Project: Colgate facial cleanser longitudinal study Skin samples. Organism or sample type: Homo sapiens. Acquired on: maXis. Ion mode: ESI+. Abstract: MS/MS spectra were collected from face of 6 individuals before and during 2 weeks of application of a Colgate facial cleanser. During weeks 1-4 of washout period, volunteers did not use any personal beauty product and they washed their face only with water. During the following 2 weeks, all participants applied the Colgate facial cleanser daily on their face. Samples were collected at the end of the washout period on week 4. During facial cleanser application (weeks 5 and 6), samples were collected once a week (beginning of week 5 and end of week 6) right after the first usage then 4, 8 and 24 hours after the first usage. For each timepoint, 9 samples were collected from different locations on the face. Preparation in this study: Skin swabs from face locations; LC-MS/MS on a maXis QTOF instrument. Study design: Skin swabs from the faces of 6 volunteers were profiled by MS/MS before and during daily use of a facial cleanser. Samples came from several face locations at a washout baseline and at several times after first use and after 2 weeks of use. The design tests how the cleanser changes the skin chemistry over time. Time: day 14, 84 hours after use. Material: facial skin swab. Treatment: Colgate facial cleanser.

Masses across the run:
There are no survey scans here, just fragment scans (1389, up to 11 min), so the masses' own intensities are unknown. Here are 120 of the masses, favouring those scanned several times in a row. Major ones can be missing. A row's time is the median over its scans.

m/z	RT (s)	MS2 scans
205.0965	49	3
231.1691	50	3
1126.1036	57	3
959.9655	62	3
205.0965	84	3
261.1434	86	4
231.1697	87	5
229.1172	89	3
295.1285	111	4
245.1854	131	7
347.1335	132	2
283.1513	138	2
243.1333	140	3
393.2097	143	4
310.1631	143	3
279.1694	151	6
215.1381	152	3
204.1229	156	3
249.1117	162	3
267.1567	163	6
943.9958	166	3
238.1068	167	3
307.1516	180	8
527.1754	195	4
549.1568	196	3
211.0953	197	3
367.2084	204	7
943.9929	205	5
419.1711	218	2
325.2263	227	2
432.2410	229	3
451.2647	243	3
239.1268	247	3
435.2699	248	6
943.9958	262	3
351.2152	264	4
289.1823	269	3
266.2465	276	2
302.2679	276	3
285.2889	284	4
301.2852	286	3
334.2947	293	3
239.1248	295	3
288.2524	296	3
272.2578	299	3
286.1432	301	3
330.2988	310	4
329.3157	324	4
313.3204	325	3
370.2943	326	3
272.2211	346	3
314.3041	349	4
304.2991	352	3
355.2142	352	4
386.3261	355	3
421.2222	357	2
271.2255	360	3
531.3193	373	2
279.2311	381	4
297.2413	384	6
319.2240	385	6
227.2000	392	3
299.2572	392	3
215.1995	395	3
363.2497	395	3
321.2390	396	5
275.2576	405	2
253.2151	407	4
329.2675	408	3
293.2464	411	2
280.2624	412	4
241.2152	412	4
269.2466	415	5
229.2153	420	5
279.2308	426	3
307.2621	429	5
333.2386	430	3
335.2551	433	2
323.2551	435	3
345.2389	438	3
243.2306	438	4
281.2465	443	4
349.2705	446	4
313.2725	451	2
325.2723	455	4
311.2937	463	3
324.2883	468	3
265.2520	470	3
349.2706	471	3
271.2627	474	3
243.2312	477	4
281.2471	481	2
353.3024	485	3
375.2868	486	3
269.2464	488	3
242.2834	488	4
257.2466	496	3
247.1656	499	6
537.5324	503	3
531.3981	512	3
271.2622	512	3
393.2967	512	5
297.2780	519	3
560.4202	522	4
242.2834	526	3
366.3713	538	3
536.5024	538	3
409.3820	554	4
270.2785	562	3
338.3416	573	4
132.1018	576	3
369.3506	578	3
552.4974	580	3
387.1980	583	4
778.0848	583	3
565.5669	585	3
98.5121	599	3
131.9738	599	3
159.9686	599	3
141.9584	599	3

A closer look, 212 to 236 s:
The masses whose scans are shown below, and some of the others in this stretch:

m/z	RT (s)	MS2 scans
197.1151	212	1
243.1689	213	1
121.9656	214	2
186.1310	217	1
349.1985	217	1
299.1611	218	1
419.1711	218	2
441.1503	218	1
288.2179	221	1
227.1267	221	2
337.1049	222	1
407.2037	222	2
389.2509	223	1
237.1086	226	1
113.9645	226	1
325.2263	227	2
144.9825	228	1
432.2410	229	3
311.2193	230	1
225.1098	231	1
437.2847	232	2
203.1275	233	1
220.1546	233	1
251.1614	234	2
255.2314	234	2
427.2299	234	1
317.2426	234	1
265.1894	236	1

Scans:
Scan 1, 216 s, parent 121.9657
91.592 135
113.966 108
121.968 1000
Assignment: Reads as inorganic or metal-containing ion. This scan alone may not settle the call. Confidence 0.69.

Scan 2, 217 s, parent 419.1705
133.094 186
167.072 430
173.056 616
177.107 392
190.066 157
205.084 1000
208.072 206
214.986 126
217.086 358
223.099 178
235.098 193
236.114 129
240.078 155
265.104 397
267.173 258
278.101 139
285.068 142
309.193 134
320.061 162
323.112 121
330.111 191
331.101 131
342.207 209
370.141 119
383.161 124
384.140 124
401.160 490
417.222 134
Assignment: [M+H]+ of C22H26O8; best candidate, uncertain: syringaresinol, COc1cc(C2OCC3C(c4cc(OC)c(O)c(OC)c4)OCC23)cc(OC)c1O.

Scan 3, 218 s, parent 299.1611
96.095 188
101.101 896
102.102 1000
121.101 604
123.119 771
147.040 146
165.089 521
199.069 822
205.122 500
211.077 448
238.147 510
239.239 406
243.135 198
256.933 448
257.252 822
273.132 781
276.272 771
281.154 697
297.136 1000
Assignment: Best ion formula, uncertain: C19H23O3+. This scan alone may not settle the call. Some main peaks are unassigned, so the spectrum may be mixed.

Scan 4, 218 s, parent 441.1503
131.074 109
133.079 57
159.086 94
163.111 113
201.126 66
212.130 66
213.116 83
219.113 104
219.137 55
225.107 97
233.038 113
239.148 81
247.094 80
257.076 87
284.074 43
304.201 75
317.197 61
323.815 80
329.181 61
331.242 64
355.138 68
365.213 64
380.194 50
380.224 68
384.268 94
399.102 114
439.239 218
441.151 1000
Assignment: Elutes with scan 2, and together they fit one molecule, C22H26O8, as [M+H]+ there and [M+Na]+ here. The ion is then C22H26NaO8+.

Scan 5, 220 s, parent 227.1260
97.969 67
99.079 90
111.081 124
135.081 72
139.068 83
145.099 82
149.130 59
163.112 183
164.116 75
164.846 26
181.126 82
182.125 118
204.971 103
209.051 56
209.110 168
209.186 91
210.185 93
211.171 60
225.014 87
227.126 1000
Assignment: Composition C12H19O4+; not identified further. This scan alone may not settle the call.

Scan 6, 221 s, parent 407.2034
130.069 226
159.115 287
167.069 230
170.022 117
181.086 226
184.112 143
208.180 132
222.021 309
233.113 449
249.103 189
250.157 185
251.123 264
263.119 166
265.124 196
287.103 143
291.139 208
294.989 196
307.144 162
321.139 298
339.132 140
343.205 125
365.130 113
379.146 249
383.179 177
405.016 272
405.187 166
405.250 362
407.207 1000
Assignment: Best ion formula, uncertain: C22H31O7+. This scan alone may not settle the call. Some main peaks are unassigned, so the spectrum may be mixed.

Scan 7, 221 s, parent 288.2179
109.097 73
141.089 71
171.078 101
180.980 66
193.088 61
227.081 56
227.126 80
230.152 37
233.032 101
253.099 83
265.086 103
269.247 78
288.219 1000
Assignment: Best ion formula, uncertain: C15H30NO4+. This scan alone may not settle the call.

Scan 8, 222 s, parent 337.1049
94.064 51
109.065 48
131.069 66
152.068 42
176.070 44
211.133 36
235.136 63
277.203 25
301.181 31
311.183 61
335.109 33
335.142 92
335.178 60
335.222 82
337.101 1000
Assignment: Composition C18H18NaO5+; not identified further. Another ion of the same compound would help confirm this.

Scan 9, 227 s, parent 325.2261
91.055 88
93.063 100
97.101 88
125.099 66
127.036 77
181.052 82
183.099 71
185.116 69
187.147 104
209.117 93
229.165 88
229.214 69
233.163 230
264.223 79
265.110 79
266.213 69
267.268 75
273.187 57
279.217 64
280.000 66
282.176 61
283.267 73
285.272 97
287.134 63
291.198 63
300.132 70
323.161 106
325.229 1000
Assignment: Composition C21H29N2O+; not identified further.

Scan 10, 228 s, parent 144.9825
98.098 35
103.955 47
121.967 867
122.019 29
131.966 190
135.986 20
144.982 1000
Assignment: Best ion formula, uncertain: C5H2N2NaS+. This scan alone may not settle the call. Some main peaks are unassigned, so the spectrum may be mixed.

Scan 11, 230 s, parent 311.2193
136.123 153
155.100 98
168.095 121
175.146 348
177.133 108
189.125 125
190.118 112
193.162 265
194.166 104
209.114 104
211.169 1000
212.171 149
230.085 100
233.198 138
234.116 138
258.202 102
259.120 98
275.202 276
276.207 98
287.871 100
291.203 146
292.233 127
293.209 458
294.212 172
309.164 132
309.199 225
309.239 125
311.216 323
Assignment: Composition C18H31O4+; not identified further. This scan alone may not settle the call. Some main peaks are unassigned, so the spectrum may be mixed.

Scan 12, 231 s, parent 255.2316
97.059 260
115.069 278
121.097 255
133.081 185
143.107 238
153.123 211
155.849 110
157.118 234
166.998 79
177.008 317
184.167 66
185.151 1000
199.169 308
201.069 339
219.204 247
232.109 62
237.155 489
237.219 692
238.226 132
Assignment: Mass differences fit C4H8 to 199.169. Small ions: 143.107 C8H15O2+. No formula scored well. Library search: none.

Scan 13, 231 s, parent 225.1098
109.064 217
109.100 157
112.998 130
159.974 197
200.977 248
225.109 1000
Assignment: Best ion formula, uncertain: C10H18NaO4+. This scan alone may not settle the call.

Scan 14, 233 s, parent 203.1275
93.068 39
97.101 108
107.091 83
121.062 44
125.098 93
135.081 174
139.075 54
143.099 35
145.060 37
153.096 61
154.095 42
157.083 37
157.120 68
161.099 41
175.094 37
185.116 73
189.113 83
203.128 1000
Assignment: [M+H]+ of C10H18O4; best candidate, uncertain: COC(=O)CCCCCCCC(=O)O.

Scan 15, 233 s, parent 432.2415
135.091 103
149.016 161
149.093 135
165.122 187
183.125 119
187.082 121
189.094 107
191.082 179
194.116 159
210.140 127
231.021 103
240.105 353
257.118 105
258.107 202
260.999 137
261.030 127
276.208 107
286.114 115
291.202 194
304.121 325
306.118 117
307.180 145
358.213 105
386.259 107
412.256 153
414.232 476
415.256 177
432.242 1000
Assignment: Mass differences fit H2O to 414.232. Small ions: 165.122 C6H17N2O3+. No formula scored well. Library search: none.

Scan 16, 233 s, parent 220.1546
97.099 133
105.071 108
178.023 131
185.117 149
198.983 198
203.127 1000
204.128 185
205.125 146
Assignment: Elutes with scan 14, and the two masses fit one molecule, C10H18O4, as [M+H]+ there and [M+NH4]+ here. The ion is then C10H22NO4+.
Assigned peaks: 203.127 C10H19O4+ (loss of NH3) | 185.117 C10H17O3+ (loss of H2O + NH3) | 105.071 C8H9+

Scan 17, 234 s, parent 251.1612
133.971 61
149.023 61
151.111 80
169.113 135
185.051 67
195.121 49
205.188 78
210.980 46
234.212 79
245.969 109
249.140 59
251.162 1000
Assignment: Best ion formula, uncertain: C13H24NaO3+. This scan alone may not settle the call.

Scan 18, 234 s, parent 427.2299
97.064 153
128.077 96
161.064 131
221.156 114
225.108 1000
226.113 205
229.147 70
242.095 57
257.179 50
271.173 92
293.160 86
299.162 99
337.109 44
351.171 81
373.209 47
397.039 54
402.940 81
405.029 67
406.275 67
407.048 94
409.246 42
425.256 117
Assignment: Appears at about the same time as scan 14, and the two masses fit one molecule, C10H18O4, as [M+H]+ there and [2M+Na]+ here. That would make the ion C20H36NaO8+.
Assigned peaks: 293.160 C13H25O7+ | 225.108 C10H18NaO4+ | 97.064 C6H9O+

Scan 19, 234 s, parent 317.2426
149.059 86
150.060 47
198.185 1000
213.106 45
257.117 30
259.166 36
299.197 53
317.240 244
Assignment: Likely 2-[2-(decanoylamino)ethyl-(2-hydroxyethyl)amino]acetic acid, CCCCCCCCCC(=O)NCCN(CCO)CC(=O)O (C16H32N2O4, [M+H]+). Confidence 0.72. Likely class: Carboxylic acids and derivatives. This scan alone may not settle the call.
Assigned peaks: 317.240 precursor | 198.185 C12H24NO+ | 149.059 C9H9O2+
Chance of each structure for C16H32N2O4 [M+H]+: 0.72 2-[2-(decanoylamino)ethyl-(2-hydroxyethyl)amino]acetic acid, CCCCCCCCCC(=O)NCCN(CCO)CC(=O)O | 0.28 something else

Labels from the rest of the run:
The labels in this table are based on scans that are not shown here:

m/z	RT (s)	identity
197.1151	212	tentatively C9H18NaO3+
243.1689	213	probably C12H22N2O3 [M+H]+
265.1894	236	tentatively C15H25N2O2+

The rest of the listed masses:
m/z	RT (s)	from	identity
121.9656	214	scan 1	probably an inorganic or metal-containing ion
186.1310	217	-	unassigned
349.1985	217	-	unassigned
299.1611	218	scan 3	tentatively C19H23O3+ (the spectrum may be mixed)
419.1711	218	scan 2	tentatively syringaresinol, C22H26O8 [M+H]+
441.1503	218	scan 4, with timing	probably [M+Na]+ of the molecule that gives 419.1711 (tentatively syringaresinol)
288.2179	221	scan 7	tentatively C15H30NO4+
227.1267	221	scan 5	probably C12H19O4+
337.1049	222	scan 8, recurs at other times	probably C18H18NaO5+ (perhaps background, or a peak's tail)
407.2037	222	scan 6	tentatively C22H31O7+ (the spectrum may be mixed)
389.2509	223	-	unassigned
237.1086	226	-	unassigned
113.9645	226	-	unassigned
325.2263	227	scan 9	probably C21H29N2O+
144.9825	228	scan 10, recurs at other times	tentatively C5H2N2NaS+ (the spectrum may be mixed) (perhaps background, or a peak's tail)
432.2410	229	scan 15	unassigned
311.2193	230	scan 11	probably C18H31O4+ (the spectrum may be mixed)
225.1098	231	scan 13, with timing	probably [M+Na]+ of the molecule that gives 203.1275 (tentatively COC(=O)CCCCCCCC(=O)O)
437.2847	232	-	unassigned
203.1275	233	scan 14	tentatively COC(=O)CCCCCCCC(=O)O, C10H18O4 [M+H]+
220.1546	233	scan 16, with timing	probably [M+NH4]+ of the molecule that gives 203.1275 (tentatively COC(=O)CCCCCCCC(=O)O)
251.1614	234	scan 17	tentatively C13H24NaO3+
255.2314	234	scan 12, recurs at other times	unassigned (perhaps background, or a peak's tail)
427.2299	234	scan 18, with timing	probably [2M+Na]+ of the molecule that gives 203.1275 (tentatively COC(=O)CCCCCCCC(=O)O)
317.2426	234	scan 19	likely 2-[2-(decanoylamino)ethyl-(2-hydroxyethyl)amino]acetic acid, C16H32N2O4 [M+H]+, usually a lab contaminant

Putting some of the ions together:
- At 218 s, 2 masses probably come from one molecule, tentatively syringaresinol (C22H26O8): 419.1711 [M+H]+ and 441.1503 [M+Na]+.
- At 233 s, 4 masses probably come from one molecule, tentatively COC(=O)CCCCCCCC(=O)O (C10H18O4): 203.1275 [M+H]+, 225.1098 [M+Na]+, 220.1546 [M+NH4]+ and 427.2299 [2M+Na]+.